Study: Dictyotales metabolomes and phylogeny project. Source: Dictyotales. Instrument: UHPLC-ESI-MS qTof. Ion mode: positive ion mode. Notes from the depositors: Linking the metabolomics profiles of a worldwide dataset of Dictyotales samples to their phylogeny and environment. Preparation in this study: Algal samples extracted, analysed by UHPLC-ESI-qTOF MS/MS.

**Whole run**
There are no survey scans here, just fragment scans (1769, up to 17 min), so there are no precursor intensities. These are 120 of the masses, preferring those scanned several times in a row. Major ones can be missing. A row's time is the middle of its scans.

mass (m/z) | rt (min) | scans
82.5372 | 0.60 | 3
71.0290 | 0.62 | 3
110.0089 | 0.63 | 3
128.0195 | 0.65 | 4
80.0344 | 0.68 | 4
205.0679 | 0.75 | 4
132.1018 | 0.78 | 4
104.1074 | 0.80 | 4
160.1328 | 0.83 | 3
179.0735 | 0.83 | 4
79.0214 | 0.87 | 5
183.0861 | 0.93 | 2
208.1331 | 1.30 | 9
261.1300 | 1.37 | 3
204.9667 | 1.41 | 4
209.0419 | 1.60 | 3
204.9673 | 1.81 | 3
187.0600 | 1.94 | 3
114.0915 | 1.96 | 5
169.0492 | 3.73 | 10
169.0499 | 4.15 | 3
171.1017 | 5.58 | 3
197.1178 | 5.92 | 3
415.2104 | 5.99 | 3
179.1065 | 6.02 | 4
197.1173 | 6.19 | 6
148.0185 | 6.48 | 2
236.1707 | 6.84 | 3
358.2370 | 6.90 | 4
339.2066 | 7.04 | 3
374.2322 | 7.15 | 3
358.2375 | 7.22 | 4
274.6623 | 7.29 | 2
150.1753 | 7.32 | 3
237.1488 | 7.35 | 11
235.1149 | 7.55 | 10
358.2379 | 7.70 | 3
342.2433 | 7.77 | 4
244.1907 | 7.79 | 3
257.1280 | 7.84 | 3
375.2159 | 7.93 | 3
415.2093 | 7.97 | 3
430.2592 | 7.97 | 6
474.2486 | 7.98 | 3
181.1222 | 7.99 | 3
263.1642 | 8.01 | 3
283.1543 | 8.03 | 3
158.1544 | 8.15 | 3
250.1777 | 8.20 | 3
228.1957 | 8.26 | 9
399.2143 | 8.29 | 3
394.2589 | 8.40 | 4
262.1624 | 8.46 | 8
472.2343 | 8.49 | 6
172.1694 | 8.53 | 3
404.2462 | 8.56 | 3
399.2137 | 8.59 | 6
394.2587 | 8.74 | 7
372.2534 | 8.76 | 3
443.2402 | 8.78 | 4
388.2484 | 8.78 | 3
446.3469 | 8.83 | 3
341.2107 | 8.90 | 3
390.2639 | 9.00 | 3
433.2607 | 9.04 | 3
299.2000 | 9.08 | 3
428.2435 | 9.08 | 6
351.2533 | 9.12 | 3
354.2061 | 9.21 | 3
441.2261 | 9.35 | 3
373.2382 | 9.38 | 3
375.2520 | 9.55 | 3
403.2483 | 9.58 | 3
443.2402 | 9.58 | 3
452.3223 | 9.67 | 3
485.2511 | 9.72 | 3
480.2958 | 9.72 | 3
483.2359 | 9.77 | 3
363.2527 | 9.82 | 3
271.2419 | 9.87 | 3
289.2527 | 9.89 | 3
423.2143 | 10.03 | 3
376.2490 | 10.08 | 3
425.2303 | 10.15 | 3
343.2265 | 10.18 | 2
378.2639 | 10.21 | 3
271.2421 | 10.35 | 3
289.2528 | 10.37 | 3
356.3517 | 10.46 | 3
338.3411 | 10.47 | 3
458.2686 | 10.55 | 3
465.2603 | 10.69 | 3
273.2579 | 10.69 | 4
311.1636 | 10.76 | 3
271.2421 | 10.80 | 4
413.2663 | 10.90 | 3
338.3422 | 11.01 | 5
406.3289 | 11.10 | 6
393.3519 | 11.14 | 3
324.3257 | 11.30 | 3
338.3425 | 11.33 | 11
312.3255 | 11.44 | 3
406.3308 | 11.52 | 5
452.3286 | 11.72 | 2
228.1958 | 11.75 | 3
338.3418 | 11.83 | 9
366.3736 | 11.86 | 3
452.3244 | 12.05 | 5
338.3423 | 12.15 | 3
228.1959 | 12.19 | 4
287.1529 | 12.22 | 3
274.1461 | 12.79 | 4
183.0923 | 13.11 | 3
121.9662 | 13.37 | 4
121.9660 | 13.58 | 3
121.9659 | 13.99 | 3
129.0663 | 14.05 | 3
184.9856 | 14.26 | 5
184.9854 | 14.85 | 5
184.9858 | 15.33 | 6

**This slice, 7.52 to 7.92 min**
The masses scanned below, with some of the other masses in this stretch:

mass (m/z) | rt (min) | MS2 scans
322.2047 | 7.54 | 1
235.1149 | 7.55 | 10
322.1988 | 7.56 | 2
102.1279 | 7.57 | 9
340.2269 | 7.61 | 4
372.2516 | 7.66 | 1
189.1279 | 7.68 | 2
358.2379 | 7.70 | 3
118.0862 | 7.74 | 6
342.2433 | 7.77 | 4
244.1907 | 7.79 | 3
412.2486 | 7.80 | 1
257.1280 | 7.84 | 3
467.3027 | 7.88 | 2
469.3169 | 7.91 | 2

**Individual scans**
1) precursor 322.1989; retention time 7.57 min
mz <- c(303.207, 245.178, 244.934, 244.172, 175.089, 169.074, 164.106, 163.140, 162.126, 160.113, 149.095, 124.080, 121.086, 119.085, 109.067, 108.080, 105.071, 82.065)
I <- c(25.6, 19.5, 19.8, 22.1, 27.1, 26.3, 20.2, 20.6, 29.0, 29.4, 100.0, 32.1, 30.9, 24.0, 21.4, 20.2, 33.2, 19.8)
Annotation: Ion formula C18H28NO4+; adduct and structure open. A better scan would help confirm this.

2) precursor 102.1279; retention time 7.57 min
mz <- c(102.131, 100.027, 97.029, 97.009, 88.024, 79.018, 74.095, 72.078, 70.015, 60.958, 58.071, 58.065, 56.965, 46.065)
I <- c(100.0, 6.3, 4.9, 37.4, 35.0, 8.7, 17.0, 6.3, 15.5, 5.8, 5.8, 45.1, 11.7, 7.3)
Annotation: Mass differences fit C4H8 to 46.065. Small ions: 58.065 C3H8N+, 46.065 C2H8N+.

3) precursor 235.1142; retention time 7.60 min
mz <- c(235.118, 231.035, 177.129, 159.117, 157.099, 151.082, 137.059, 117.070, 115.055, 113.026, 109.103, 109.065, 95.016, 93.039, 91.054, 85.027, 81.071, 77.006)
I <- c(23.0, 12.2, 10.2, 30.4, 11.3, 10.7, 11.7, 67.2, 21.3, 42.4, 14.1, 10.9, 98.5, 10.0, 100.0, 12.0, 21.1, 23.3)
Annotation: Small ions: 159.117 C12H15+, 117.070 C9H9+, 115.055 C9H7+, 109.065 C7H9O+, 91.054 C7H7+. Often a marker: 91.054 (benzyl or tropylium); isomers are possible.

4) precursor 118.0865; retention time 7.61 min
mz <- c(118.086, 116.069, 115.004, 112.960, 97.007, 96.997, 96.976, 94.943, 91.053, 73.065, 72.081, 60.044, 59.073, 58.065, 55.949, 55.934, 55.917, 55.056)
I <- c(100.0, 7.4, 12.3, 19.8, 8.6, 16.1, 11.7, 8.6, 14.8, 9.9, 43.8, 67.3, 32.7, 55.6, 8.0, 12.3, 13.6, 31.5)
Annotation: Mass differences fit CH3NO to 73.065, CH2O2 to 72.081, C2H4O2 to 58.065. Small ions: 72.081 C4H10N+, 60.044 C2H6NO+, 58.065 C3H8N+. Tentative formulas, best first: C5H12NO2+ 0.26. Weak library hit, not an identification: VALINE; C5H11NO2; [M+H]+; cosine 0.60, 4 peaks.

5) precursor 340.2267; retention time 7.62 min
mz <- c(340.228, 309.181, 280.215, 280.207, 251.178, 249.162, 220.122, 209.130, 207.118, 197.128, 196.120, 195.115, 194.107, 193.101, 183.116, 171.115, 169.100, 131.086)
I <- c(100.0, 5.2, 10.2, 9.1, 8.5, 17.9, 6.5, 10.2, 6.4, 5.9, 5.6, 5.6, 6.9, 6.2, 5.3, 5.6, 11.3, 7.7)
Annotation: Ion formula probably C22H30NO2+.

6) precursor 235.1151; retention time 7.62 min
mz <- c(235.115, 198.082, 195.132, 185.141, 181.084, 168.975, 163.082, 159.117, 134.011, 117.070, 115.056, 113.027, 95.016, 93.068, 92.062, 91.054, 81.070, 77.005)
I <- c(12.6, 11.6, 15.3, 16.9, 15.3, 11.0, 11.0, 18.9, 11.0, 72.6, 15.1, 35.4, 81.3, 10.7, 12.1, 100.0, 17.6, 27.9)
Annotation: Mass differences fit 3 H2O to 181.084. Small ions: 159.117 C12H15+, 117.070 C9H9+, 91.054 C7H7+, 81.070 C6H9+. Often a marker: 91.054 (benzyl or tropylium); isomers are possible.

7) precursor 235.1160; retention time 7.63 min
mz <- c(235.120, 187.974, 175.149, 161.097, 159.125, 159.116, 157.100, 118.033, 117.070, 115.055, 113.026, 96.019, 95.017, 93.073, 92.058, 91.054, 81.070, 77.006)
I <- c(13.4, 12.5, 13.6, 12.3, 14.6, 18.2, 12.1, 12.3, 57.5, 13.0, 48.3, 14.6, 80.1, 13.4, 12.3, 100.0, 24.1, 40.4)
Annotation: Small ions: 159.116 C12H15+, 117.070 C9H9+, 115.055 C9H7+, 91.054 C7H7+, 81.070 C6H9+. Often a marker: 91.054 (benzyl or tropylium); isomers are possible.

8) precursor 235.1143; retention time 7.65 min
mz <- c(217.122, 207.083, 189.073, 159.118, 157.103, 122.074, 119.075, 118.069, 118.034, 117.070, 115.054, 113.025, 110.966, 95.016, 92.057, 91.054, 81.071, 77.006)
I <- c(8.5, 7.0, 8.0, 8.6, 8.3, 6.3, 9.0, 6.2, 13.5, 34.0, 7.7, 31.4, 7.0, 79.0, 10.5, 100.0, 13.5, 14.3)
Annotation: Small ions: 117.070 C9H9+, 115.054 C9H7+, 91.054 C7H7+, 81.071 C6H9+. Often a marker: 91.054 (benzyl or tropylium); isomers are possible.

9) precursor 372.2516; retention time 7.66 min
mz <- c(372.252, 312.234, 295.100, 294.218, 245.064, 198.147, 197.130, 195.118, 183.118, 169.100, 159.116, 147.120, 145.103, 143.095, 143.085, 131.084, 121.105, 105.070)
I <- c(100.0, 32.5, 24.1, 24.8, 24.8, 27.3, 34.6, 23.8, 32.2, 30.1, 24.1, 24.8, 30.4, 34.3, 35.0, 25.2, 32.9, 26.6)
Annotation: Ion formula probably C23H34NO3+.

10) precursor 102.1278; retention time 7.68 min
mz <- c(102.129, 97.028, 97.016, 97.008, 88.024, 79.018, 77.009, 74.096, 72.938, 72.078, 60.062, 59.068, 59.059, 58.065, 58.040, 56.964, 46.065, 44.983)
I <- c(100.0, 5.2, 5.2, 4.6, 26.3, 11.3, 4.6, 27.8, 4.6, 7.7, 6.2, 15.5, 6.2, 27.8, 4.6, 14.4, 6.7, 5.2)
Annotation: [M+H]+ of C6H15N; best candidate, uncertain: Triethylamine, CCN(CC)CC.

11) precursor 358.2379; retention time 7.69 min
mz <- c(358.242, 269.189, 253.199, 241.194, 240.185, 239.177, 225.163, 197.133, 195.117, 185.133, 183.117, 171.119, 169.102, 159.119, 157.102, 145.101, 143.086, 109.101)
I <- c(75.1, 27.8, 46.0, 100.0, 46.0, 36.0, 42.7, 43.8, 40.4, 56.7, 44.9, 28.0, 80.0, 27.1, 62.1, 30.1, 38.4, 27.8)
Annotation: Tentative formulas, best first: C22H32NO3+ 0.60. The first would be C22H31NO3 as [M+H]+. Assuming C22H32NO3+: fragments: 269.189 C19H25O+, 241.194 C18H25+, 225.163 C17H21+, 197.133 C15H17+, 195.117 C15H15+, 185.133 C14H17+, 183.117 C14H15+, 169.102 C13H13+, 157.102 C12H13+, 145.101 C11H13+, 143.086 C11H11+, 109.101 C8H13+.

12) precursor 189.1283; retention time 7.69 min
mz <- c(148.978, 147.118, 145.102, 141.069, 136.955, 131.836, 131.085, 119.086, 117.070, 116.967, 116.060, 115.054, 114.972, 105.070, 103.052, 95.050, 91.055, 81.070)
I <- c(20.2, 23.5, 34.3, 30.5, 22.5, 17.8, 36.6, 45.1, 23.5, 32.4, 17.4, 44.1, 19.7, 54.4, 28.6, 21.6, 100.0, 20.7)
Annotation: Ion formula C13H17O+; adduct and structure open. A better scan would help confirm this.

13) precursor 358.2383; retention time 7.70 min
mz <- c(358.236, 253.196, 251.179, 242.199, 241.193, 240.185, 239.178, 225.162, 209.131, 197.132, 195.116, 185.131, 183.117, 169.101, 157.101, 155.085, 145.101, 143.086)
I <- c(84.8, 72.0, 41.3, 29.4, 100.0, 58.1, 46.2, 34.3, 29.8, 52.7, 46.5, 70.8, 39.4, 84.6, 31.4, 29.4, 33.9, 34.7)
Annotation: Small ions: 169.101 C13H13+, 157.101 C12H13+, 155.085 C12H11+, 145.101 C11H13+, 143.086 C11H11+.

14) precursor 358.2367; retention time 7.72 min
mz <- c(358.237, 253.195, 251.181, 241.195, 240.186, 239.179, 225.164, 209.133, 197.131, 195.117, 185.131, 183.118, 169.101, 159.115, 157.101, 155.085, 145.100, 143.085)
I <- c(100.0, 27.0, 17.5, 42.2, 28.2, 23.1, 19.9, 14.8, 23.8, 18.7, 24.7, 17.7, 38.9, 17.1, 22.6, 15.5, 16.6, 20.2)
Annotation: Tentative formulas, best first: C22H32NO3+ 0.90. The first would be C22H31NO3 as [M+H]+. Assuming C22H32NO3+: assigned product ions: 253.195 C19H25+, 241.195 C18H25+, 239.179 C18H23+, 225.164 C17H21+, 209.133 C16H17+, 195.117 C15H15+, 169.101 C13H13+, 157.101 C12H13+, 155.085 C12H11+, 145.100 C11H13+, 143.085 C11H11+.

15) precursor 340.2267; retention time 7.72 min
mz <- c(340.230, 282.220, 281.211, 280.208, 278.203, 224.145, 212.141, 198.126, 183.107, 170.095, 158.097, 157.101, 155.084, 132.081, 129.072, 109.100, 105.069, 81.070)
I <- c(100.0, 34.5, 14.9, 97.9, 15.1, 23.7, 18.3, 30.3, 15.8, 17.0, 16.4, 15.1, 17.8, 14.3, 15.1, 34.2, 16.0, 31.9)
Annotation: Small ions: 158.097 C11H12N+, 157.101 C12H13+, 132.081 C9H10N+, 81.070 C6H9+.

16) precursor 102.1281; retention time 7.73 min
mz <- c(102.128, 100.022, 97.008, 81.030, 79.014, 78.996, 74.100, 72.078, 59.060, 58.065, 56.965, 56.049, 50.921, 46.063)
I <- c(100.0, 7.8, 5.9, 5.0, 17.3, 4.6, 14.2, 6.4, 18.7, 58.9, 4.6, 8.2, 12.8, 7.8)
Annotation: Ion formula C6H16N+; adduct and structure open. A better scan would help confirm this.

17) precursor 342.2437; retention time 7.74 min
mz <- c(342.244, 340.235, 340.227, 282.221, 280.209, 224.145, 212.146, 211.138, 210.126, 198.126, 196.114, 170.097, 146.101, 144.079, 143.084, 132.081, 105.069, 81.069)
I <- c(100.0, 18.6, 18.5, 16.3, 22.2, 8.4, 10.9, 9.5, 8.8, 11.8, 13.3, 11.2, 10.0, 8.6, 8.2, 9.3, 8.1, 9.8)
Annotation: Small ions: 170.097 C12H12N+, 132.081 C9H10N+, 81.069 C6H9+.

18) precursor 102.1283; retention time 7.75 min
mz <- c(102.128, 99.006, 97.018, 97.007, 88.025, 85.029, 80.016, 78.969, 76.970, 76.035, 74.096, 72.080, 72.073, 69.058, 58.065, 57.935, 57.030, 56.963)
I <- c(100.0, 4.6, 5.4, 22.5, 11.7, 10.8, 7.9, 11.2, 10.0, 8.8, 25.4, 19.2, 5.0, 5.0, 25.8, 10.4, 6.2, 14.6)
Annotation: Mass differences fit C2H4 to 74.096. Small ions: 74.096 C4H12N+, 72.080 C4H10N+, 58.065 C3H8N+.

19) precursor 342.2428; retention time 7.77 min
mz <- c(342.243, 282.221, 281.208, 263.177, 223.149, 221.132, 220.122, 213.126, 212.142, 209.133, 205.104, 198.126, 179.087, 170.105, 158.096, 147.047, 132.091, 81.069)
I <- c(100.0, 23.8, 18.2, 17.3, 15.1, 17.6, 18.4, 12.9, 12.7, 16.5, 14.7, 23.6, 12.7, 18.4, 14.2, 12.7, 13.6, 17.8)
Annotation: Ion formula probably C22H32NO2+.

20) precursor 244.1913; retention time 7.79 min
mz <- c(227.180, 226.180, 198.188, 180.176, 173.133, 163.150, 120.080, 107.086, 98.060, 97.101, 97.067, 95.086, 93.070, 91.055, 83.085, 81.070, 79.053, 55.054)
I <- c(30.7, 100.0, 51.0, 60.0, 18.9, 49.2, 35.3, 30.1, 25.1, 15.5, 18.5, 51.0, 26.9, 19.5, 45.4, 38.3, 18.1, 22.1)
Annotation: Ion C13H26NO3+, likely [M+H]+ of C13H25NO3; structure open.
Candidates for C13H25NO3 [M+H]+, with the chance of each:
- N-Undecanoylglycine, CCCCCCCCCCC(=O)NCC(=O)O, p=0.10
- none of these, p=0.90
Annotated peaks:
- 55.054: C4H7+
- 79.053: C6H7+
- 81.070: C6H9+
- 83.085: C6H11+
- 93.070: C7H9+
- 95.086: C7H11+
- 97.101: C7H13+
- 98.060: C5H8NO+
- 107.086: C8H11+
- 120.080: C8H10N+
- 173.133: C13H17+
- 226.180: C13H24NO2+

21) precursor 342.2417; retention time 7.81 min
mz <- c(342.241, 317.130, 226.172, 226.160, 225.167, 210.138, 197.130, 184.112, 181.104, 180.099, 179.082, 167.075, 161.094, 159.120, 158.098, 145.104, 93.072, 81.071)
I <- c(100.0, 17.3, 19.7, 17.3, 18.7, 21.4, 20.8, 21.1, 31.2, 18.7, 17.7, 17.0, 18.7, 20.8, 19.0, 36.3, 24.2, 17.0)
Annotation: Ion formula probably C22H32NO2+. Much of the strong signal is not assigned to this ion.

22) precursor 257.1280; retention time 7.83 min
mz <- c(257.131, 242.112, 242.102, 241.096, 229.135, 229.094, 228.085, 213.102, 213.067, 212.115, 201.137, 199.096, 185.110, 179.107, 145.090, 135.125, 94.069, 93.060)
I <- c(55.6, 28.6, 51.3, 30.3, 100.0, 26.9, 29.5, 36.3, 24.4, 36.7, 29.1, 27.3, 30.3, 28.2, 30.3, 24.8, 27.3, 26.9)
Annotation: Unknown.

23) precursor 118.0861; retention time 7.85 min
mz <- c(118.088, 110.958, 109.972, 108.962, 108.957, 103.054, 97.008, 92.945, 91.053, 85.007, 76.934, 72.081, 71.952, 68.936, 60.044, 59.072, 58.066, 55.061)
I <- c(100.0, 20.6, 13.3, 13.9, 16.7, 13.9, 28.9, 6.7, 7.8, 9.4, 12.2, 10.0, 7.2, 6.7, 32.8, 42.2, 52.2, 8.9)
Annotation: Ion formula C5H12NO2+; adduct and structure open.

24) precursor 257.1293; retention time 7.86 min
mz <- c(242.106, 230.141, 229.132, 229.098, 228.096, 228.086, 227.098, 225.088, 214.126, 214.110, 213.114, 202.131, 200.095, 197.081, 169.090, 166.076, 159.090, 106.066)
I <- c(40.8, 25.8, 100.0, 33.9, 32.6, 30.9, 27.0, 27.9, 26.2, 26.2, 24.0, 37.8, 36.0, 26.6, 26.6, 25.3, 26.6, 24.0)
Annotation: Mass differences fit C2H4 to 229.098. Small ions: 106.066 C7H8N+.

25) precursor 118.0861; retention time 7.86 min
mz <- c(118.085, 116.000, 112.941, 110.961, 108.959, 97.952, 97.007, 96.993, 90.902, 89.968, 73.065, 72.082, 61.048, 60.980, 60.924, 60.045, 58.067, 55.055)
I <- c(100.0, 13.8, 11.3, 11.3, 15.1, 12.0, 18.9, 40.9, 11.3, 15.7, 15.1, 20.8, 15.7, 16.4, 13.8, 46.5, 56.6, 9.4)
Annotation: Mass differences fit CH3NO to 73.065, CH2O2 to 72.082. Small ions: 72.082 C4H10N+, 60.045 C2H6NO+, 55.055 C4H7+.

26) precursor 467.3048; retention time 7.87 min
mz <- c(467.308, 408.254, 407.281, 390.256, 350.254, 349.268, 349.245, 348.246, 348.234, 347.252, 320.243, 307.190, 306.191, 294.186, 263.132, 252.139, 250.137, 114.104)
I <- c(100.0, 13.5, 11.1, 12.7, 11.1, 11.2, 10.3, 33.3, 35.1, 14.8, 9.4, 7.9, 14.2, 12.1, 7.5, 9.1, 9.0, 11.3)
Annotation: Unknown.

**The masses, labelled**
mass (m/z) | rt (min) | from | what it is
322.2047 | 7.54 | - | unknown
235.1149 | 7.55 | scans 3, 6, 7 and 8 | unknown
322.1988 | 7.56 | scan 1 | probably C18H28NO4+
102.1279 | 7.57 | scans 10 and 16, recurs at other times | tentatively Triethylamine, C6H15N [M+H]+, usually a lab contaminant (perhaps background, or a peak's tail)
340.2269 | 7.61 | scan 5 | tentatively C22H30NO2+
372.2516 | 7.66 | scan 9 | tentatively C23H34NO3+
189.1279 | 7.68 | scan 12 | probably C13H17O+
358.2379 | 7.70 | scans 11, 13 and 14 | unknown
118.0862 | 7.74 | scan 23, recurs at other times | probably C5H12NO2+ (perhaps background, or a peak's tail)
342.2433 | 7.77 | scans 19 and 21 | tentatively C22H32NO2+
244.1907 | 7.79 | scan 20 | probably C13H25NO3 [M+H]+
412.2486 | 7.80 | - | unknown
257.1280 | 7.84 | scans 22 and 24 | unknown
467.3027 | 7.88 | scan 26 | unknown
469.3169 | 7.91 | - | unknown